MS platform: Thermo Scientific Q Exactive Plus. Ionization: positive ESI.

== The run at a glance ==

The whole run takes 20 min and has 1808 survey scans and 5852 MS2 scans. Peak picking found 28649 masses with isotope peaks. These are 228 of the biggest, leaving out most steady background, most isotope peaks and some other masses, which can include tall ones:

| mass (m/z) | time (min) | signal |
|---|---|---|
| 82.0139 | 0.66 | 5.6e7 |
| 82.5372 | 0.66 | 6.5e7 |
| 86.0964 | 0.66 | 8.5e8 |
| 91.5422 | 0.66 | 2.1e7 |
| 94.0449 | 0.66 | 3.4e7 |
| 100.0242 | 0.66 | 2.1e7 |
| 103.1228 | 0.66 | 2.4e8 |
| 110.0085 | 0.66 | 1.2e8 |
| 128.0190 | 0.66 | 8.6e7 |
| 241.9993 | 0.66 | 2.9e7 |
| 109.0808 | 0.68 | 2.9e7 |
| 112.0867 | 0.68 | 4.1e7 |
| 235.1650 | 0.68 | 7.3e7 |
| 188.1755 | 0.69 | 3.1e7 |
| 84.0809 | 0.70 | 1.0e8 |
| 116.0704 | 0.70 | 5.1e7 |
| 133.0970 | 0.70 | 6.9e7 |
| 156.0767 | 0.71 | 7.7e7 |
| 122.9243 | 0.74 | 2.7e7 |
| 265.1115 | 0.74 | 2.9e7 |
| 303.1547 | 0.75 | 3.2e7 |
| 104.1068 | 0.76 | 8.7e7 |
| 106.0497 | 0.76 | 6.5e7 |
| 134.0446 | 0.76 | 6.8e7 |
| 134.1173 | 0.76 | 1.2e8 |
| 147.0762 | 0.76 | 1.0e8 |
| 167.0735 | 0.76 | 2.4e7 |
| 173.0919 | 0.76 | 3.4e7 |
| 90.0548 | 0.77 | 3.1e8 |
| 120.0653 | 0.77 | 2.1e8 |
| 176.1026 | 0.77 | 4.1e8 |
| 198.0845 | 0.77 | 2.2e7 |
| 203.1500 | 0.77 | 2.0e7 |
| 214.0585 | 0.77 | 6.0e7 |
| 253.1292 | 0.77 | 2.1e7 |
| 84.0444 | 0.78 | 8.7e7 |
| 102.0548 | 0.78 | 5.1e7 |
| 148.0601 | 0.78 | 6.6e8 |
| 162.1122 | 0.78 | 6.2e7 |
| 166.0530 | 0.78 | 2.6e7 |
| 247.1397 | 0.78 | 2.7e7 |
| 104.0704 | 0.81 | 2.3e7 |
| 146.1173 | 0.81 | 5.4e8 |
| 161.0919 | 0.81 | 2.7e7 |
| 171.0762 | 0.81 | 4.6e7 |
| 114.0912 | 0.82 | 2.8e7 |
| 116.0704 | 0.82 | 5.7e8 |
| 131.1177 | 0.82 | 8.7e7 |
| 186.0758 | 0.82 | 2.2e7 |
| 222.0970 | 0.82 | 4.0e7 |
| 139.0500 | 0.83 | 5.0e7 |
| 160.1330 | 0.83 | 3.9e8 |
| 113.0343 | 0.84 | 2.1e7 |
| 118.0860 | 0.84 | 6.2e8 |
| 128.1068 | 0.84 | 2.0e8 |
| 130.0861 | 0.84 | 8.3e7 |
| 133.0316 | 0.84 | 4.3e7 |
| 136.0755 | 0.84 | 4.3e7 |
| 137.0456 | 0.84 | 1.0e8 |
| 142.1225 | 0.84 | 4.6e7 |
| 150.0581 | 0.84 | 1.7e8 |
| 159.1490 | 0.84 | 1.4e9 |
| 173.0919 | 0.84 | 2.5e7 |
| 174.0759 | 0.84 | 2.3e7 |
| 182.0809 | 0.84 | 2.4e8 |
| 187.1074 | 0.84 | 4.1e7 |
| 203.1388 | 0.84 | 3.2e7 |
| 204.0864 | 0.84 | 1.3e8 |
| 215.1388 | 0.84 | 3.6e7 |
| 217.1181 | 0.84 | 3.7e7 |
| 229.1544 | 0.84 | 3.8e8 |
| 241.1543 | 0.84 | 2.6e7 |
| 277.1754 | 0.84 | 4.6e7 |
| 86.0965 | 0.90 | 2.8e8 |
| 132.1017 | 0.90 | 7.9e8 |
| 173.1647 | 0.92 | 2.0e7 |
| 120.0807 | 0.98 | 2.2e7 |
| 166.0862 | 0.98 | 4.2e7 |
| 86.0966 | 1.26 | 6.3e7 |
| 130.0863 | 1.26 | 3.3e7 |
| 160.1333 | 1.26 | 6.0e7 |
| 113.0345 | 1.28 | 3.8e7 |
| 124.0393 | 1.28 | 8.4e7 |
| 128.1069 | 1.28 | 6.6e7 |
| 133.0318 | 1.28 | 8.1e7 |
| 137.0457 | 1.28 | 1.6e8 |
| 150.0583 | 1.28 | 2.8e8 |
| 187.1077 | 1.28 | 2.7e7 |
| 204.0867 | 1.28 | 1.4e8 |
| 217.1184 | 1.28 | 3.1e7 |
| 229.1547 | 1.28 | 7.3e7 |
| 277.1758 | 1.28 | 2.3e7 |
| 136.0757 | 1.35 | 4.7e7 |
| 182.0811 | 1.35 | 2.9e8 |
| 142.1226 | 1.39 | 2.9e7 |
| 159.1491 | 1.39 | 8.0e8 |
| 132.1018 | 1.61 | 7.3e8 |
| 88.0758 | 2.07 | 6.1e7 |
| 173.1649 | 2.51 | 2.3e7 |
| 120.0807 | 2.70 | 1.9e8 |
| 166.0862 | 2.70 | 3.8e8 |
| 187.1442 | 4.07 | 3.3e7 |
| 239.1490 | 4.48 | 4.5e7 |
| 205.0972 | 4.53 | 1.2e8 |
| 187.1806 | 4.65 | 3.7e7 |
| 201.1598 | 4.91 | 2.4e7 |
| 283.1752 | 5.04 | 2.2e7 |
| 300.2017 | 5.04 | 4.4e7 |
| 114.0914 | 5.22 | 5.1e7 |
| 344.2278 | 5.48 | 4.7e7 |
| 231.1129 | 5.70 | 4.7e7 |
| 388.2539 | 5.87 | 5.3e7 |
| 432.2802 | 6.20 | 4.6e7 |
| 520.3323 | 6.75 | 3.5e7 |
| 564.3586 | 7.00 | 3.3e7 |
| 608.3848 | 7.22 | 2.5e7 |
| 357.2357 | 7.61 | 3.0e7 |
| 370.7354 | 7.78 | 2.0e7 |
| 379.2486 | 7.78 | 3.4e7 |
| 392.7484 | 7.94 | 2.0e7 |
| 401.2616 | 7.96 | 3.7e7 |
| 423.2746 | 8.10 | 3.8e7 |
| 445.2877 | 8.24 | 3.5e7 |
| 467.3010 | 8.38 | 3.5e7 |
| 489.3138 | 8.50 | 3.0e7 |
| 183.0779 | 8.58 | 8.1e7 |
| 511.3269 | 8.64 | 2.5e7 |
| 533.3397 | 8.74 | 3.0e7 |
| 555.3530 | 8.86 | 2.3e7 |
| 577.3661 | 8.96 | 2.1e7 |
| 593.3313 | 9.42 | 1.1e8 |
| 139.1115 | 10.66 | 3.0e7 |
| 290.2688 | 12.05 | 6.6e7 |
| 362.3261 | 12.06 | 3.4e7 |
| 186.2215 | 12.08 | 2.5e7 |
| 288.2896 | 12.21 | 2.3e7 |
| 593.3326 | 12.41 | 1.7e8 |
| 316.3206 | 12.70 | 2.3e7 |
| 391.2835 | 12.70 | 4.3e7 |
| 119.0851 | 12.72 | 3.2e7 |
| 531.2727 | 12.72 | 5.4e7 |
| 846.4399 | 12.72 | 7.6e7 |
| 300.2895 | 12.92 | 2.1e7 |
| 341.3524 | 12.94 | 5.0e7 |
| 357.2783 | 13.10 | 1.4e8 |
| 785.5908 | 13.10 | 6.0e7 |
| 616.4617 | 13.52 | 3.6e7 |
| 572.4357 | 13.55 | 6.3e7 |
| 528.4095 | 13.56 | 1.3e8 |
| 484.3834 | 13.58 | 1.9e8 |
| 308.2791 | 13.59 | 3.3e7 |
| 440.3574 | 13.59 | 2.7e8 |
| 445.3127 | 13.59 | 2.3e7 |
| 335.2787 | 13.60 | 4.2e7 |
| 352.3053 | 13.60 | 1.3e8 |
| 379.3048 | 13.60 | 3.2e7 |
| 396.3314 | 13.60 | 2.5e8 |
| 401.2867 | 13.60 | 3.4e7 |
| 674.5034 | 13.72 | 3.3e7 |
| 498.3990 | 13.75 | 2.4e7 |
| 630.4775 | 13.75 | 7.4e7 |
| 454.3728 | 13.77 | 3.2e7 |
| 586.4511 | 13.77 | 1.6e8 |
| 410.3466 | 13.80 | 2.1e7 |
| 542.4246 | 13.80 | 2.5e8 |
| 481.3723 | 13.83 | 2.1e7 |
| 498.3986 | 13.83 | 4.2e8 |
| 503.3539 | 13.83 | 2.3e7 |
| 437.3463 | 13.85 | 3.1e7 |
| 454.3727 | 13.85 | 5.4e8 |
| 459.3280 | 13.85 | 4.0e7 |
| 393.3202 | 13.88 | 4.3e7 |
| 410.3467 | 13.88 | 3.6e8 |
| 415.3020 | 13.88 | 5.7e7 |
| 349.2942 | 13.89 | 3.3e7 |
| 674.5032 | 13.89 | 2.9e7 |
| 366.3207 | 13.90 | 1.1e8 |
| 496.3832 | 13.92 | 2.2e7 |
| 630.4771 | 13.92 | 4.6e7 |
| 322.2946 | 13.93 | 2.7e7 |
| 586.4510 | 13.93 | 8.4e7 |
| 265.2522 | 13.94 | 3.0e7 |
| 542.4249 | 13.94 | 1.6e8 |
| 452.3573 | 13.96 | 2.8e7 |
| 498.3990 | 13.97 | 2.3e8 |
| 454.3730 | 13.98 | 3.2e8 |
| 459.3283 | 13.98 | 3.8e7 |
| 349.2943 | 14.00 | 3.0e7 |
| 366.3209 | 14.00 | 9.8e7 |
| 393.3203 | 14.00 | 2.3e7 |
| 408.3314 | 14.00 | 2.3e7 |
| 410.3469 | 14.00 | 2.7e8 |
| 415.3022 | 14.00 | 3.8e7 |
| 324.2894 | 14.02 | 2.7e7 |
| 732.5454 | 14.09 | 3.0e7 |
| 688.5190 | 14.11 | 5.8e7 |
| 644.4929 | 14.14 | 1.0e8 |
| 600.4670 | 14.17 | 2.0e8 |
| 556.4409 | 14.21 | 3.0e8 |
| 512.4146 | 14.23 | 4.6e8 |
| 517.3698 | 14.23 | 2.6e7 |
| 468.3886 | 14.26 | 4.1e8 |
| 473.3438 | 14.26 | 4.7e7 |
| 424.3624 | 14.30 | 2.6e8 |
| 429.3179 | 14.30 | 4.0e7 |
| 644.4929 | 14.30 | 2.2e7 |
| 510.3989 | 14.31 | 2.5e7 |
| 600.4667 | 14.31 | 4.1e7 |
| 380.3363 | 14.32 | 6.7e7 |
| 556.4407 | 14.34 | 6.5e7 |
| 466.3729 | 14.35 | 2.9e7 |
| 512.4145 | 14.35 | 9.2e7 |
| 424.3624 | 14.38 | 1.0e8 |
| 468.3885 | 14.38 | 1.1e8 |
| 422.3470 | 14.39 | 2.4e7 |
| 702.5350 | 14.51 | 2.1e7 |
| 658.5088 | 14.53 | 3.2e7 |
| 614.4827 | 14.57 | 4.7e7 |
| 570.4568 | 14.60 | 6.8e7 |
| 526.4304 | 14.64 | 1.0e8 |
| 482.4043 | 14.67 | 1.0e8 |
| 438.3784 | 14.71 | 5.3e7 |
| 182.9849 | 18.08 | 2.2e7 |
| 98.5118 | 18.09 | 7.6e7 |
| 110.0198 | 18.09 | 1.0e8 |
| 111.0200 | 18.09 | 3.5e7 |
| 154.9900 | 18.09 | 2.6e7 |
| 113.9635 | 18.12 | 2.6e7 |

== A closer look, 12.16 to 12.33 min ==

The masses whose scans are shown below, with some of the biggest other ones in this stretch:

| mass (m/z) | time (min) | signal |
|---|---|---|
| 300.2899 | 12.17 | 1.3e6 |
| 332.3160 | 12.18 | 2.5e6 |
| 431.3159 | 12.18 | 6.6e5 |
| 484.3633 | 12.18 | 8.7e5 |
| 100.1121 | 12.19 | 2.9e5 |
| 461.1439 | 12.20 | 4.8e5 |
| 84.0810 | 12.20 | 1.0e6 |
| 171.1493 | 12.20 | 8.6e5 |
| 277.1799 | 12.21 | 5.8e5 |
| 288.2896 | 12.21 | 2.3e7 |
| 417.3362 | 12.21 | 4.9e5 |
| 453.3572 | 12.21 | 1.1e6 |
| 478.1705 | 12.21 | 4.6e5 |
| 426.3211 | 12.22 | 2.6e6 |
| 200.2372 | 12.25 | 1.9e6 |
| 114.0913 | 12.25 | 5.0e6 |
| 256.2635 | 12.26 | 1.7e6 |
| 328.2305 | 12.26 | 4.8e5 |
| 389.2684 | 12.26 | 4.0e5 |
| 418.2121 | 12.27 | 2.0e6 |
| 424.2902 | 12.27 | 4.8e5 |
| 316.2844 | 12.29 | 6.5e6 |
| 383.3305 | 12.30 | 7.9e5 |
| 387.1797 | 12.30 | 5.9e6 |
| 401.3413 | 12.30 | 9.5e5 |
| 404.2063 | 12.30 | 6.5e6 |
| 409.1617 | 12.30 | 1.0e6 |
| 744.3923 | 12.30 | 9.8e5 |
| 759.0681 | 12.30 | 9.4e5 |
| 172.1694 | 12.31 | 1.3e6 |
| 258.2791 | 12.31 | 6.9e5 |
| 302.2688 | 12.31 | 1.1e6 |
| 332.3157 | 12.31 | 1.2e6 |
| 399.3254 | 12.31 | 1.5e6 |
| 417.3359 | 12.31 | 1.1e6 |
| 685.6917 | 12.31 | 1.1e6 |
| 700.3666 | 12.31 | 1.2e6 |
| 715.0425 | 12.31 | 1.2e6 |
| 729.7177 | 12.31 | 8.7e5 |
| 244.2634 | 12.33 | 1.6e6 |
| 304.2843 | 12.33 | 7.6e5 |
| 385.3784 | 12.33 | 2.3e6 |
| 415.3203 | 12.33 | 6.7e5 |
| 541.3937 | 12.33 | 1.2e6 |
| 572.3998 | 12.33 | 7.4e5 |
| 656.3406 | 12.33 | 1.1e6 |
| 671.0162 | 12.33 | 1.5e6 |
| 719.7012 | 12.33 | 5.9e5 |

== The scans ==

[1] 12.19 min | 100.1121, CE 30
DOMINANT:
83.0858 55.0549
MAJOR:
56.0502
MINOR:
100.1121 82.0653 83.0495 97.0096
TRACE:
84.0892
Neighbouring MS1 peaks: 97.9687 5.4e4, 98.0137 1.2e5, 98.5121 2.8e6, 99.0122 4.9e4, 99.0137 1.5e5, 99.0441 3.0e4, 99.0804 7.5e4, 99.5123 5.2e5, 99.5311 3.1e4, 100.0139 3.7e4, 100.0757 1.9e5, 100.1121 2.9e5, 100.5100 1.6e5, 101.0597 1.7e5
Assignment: Mass differences fit NH3 to 83.0858, C2H7N to 55.0549. Assigned ions: 83.0858 C6H11+, 56.0502 C3H6N+, 55.0549 C4H7+. C6H14N+; most likely C6H13N as [M+H]+. No structure assigned. The spectrum may be mixed.
Candidates for C6H13N [M+H]+, with the chance of each:
- Cyclohexylamine, NC1CCCCC1 0.12
- 2,2,3,3-tetramethylaziridine, CC1(C)NC1(C)C 0.04
- other 0.84

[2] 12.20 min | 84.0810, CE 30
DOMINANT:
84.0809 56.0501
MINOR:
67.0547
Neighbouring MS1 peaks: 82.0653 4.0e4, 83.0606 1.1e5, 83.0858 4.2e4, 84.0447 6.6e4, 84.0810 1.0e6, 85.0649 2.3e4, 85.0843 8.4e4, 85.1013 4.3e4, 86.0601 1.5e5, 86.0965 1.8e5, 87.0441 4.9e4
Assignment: Mass differences fit NH3 to 67.0547, C2H4 to 56.0501. Fragment formulas: 67.0547 C5H7+, 56.0501 C3H6N+. C5H10N+; most likely C5H9N as [M+H]+. No structure assigned.
Candidates for C5H11NO [M+H-H2O]+, with the chance of each:
- Prolinol, OCC1CCCN1 0.18
- other 0.82

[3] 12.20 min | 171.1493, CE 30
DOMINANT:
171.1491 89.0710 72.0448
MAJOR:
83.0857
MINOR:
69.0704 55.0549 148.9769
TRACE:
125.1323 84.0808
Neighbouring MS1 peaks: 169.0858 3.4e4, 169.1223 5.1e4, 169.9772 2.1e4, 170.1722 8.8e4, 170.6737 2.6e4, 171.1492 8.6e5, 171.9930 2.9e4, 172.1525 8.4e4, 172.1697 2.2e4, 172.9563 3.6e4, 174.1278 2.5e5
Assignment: Fragment formulas: 89.0710 C3H9N2O+, 83.0857 C6H11+, 72.0448 C3H6NO+, 69.0704 C5H9+, 55.0549 C4H7+. C9H19N2O+; most likely C9H18N2O as [M+H]+. No structure assigned.
Candidates for C9H18N2O [M+H]+, with the chance of each:
- 3-Cyclohexyl-1,1-dimethylurea, CN(C)C(=O)NC1CCCCC1 0.28
- other 0.72

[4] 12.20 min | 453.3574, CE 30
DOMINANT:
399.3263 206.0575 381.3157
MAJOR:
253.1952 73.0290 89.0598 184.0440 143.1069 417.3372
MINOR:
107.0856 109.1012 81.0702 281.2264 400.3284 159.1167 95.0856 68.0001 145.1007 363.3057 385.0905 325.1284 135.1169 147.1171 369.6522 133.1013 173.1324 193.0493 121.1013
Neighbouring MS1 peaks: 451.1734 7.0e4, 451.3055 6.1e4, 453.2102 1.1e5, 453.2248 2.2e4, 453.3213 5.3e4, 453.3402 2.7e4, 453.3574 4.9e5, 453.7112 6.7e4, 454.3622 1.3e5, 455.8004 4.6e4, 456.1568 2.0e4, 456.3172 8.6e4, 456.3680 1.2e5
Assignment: Mass differences fit 2 H2O to 417.3372, 3 H2O to 399.3263. Fragment formulas: 399.3263 C27H43O2+, 381.3157 C27H41O+, 143.1069 C8H15O2+, 73.0290 C3H5O2+. Likely 5beta-cholestane-3alpha,7alpha,12alpha,24,26-pentol, CC(CO)C(O)CCC(C)C1CCC2C3C(O)CC4CC(O)CCC4(C)C3CC(O)C12C or a close isomer (C27H48O5, [M+H]+). Likely class: Steroids and steroid derivatives.

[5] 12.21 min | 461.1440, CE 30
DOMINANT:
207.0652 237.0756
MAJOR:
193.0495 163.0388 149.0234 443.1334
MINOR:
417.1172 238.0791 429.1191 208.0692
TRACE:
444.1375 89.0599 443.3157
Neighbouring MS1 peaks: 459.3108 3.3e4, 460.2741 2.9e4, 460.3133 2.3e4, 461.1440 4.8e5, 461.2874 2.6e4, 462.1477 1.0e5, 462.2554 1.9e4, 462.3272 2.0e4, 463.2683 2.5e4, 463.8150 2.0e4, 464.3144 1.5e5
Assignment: Assigned product ions: 237.0756 C12H13O5+, 207.0652 C11H11O4+. C23H25O10+; most likely C23H24O10 as [M+H]+. No structure assigned. Likely class: Carboxylic acids and derivatives.
Candidates for C23H24O10 [M+H]+, with the chance of each:
- COC(=O)c1ccc(C(=O)OCCOCCOC(=O)c2ccc(C(=O)OCCO)cc2)cc1 (in silico) 0.12
- COCCOC(=O)c1ccc(C(=O)OCCOC(=O)c2ccc(C(=O)OCCO)cc2)cc1 0.04
- other 0.84

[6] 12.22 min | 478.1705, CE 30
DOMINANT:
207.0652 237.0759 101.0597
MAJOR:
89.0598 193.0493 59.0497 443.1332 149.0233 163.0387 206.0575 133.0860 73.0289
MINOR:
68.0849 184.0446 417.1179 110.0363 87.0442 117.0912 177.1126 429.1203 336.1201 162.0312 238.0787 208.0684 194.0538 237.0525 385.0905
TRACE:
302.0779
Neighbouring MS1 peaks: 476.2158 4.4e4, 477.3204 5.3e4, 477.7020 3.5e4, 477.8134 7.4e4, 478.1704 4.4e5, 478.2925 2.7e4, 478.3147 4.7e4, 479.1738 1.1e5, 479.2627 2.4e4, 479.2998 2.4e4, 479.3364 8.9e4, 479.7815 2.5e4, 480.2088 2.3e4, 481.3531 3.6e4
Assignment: Appears at about the same time as scan 5, and the two masses fit one molecule, C23H24O10, as [M+H]+ there and [M+NH4]+ here. The ion is then C23H28NO10+.

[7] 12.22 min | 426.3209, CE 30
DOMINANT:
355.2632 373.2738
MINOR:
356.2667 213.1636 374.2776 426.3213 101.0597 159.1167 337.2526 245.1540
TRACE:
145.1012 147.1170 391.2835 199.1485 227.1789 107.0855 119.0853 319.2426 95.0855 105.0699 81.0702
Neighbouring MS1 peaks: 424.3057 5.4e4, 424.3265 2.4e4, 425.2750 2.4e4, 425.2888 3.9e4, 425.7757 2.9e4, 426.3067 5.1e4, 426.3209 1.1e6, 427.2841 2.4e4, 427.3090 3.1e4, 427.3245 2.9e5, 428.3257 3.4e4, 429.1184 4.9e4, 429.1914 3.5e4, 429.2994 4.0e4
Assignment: Fragments: 373.2738 C24H37O3+, 355.2632 C24H35O2+, 337.2526 C24H33O+, 213.1636 C16H21+, 159.1167 C12H15+, 101.0597 C5H9O2+. [M+NH4]+, C24H40O5, CC(CCC(=O)O)C1CCC2C3C(O)CC4CC(O)CCC4(C)C3CC(O)C12C, cholic acid [level 2]. (Lipids and lipid-like molecules / Steroids and steroid derivatives)

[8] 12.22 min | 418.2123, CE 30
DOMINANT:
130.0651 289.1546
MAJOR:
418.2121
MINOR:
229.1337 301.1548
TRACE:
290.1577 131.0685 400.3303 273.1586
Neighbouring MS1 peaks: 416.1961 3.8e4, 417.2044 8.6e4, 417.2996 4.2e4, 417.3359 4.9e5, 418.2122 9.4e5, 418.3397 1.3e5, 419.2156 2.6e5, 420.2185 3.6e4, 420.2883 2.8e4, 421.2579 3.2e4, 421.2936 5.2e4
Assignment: Assigned ions: 301.1548 C17H21N2O3+, 289.1546 C16H21N2O3+, 229.1337 C14H17N2O+, 130.0651 C9H8N+. C25H28N3O3+; most likely C25H27N3O3 as [M+H]+. No structure assigned.

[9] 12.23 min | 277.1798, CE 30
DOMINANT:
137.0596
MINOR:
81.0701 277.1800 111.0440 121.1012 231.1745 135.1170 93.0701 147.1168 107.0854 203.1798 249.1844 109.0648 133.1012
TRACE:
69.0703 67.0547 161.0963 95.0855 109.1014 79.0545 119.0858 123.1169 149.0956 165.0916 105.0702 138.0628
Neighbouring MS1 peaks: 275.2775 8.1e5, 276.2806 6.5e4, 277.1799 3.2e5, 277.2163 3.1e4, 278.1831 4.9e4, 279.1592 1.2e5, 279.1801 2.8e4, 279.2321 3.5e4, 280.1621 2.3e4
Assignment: Peaks explained: 137.0596 C8H9O2+, 121.1012 C9H13+, 111.0440 C6H7O2+, 81.0701 C6H9+. Composition C17H25O3+; not identified further.

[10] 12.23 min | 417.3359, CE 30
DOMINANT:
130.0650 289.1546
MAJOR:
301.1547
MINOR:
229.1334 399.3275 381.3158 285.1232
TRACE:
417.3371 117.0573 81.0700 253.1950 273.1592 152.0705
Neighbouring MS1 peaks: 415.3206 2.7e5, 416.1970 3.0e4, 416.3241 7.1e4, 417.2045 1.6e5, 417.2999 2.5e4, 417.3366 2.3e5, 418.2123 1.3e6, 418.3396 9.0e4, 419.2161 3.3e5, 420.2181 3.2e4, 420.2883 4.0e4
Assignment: Composition C27H45O3+; not identified further. This scan alone may not settle the call. Much of the strong signal is not assigned to this ion.

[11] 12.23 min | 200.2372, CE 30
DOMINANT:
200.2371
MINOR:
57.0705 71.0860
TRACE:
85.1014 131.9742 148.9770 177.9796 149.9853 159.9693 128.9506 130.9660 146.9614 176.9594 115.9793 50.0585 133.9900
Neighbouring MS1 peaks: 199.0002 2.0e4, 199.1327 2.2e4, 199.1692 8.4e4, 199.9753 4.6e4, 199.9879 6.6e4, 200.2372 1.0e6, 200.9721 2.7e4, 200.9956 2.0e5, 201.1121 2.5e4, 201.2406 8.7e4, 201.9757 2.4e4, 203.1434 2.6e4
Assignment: Peaks explained: 85.1014 C6H13+, 71.0860 C5H11+, 57.0705 C4H9+. Composition C13H30N+; not identified further. Likely class: Organonitrogen compounds.

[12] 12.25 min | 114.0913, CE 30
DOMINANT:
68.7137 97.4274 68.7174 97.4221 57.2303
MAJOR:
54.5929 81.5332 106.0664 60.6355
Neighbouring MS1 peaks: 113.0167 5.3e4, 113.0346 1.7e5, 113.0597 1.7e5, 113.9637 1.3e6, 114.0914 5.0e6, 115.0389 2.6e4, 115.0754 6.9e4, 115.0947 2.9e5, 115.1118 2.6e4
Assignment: Best ion formula, uncertain: C6H12NO+. This scan alone may not settle the call. Much of the strong signal is not assigned to this ion.

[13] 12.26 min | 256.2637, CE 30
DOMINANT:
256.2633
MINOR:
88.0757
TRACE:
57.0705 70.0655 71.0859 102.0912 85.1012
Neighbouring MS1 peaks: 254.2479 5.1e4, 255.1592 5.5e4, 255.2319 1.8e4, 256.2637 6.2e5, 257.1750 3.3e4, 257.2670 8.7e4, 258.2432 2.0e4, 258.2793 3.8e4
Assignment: Peaks explained: 88.0757 C4H10NO+, 71.0859 C5H11+, 70.0655 C4H8N+, 57.0705 C4H9+. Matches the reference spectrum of 4-Dodecylmorpholine. Formula C16H33NO, ion [M+H]+, structure CCCCCCCCCCCCN1CCOCC1. Chain isomers are possible.

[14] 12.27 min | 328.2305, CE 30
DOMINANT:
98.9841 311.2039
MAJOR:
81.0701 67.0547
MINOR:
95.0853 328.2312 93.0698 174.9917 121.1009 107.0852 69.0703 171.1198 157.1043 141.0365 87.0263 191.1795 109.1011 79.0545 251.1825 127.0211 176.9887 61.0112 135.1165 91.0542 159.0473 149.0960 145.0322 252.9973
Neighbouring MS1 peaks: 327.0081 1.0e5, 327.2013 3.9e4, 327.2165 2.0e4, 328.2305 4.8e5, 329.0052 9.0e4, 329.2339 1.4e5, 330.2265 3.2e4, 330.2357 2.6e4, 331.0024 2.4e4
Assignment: Mass differences fit NH3 to 311.2039. Small ions: 121.1009 C9H13+, 95.0853 C7H11+, 93.0698 C7H9+, 81.0701 C6H9+, 67.0547 C5H7+.

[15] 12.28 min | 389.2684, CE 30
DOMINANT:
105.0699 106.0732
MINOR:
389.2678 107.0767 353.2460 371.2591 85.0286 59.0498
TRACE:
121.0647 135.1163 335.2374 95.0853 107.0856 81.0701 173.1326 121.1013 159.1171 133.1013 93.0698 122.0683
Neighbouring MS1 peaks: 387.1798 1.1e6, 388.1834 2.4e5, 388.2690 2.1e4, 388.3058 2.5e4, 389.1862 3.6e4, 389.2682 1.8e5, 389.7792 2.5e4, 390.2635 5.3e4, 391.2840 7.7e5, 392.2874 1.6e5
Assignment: Composition C24H37O4+; not identified further. Likely class: Steroids and steroid derivatives. This scan alone may not settle the call.

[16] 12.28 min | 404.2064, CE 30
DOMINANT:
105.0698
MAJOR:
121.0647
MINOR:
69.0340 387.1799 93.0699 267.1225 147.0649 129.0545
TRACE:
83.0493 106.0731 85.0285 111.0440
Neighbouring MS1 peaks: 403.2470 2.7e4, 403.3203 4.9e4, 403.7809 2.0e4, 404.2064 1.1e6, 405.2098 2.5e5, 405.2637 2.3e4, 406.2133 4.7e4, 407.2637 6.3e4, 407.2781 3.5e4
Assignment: Fragments: 387.1799 C22H27O6+, 267.1225 C14H19O5+, 121.0647 C8H9O+, 105.0698 C8H9+, 93.0699 C7H9+, 69.0340 C4H5O+. C22H30NO6+; most likely C22H26O6 as [M+NH4]+. No structure assigned.
Candidates for C22H26O6 [M+NH4]+, with the chance of each:
- Cc1ccc(C2OC3COC(c4ccc(C)cc4)OC3C(C(O)CO)O2)cc1 0.47
- Cc1ccc(C2OCC(C(O)C(O)C3COC(c4ccc(C)cc4)O3)O2)cc1 0.09
- Cc1ccccc1C1OC2COC(c3ccccc3C)OC2C(C(O)CO)O1 0.04
- Cc1ccc(C2OCC(C3OC(c4ccc(C)cc4)OC3C(O)CO)O2)cc1 0.03
- other 0.37

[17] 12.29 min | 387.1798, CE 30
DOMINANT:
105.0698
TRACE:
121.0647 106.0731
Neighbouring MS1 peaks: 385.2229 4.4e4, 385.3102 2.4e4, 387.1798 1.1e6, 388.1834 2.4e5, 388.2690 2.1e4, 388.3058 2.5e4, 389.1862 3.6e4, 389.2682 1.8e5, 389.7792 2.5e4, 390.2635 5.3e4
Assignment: Elutes with scan 16, and together they fit one molecule, C22H26O6, as [M+NH4]+ there and [M+H]+ here. The ion is then C22H27O6+.

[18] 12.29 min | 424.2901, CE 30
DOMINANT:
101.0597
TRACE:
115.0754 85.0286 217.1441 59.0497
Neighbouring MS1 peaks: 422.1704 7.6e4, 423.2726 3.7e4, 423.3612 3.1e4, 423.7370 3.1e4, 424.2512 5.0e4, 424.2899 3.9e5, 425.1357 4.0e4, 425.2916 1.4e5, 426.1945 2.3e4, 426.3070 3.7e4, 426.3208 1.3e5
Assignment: Candidate ion formulas, none certain: C20H42NO8+, score 0.90. If right, neutral C20H38O8, [M+NH4]+. Under C20H42NO8+: assigned ions: 115.0754 C6H11O2+, 101.0597 C5H9O2+.

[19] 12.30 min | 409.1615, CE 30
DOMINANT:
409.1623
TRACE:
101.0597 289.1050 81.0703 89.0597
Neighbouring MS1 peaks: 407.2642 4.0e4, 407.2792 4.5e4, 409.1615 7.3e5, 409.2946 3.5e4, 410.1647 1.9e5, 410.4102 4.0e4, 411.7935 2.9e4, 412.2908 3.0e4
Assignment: Elutes with scan 16, and the two masses fit one molecule, C22H26O6, as [M+NH4]+ there and [M+Na]+ here. That would make the ion C22H26NaO6+.

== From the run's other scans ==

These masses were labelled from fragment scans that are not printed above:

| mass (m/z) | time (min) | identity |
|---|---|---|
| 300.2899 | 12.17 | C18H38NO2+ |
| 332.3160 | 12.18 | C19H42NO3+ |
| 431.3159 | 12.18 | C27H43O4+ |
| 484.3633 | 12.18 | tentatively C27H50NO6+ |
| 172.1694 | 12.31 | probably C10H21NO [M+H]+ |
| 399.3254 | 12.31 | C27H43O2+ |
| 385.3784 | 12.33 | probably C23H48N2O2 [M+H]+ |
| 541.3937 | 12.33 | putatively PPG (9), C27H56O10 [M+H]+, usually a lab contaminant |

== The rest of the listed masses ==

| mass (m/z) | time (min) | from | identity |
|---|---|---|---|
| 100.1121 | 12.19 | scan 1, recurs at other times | probably C6H13N [M+H]+ (the spectrum may be mixed) (perhaps background, or a peak's tail) |
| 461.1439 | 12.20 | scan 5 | probably C23H24O10 [M+H]+ |
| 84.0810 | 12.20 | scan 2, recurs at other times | probably C5H9N [M+H]+ (perhaps background, or a peak's tail) |
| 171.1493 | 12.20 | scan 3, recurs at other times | probably C9H18N2O [M+H]+ (perhaps background, or a peak's tail) |
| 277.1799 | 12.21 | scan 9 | C17H25O3+ |
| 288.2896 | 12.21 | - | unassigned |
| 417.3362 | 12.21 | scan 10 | probably C27H45O3+ (the spectrum may be mixed) |
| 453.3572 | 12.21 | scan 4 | likely 5beta-cholestane-3alpha,7alpha,12alpha,24,26-pentol or an isomer, C27H48O5 [M+H]+ |
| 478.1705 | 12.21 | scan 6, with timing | probably [M+NH4]+ of the molecule that gives 461.1439 (C23H24O10) |
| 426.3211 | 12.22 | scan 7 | putatively cholic acid, C24H40O5 [M+NH4]+ |
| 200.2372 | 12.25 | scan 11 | C13H30N+ |
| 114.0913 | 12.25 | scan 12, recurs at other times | tentatively C6H12NO+ (the spectrum may be mixed) (perhaps background, or a peak's tail) |
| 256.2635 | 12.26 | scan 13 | putatively 4-Dodecylmorpholine or an isomer, C16H33NO [M+H]+, usually a lab contaminant |
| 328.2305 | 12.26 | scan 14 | unassigned |
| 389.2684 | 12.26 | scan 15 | probably C24H37O4+ |
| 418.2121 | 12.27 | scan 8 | probably C25H27N3O3 [M+H]+ |
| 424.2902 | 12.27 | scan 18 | unassigned |
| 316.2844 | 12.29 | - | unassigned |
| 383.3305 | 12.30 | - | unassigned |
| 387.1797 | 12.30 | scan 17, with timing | probably [M+H]+ of the molecule that gives 404.2063 (C22H26O6) |
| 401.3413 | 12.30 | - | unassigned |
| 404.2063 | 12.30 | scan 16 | probably C22H26O6 [M+NH4]+ |
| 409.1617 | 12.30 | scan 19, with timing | probably [M+Na]+ of the molecule that gives 404.2063 (C22H26O6) |
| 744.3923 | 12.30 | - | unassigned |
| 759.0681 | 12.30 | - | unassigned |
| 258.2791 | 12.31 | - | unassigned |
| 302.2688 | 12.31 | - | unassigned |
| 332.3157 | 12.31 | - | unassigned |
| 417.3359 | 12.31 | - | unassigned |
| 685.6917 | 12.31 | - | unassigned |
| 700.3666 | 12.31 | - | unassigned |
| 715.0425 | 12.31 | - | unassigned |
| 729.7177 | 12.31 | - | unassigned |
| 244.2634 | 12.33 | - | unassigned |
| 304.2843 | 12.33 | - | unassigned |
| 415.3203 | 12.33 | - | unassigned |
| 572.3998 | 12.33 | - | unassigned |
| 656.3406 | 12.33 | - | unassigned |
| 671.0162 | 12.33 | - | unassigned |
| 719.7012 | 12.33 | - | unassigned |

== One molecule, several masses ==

- At 12.20 min, 2 masses probably come from one molecule, C23H24O10: 461.1439 [M+H]+ and 478.1705 [M+NH4]+.
- At 12.30 min, 3 masses probably come from one molecule, C22H26O6: 404.2063 [M+NH4]+, 387.1797 [M+H]+ and 409.1617 [M+Na]+.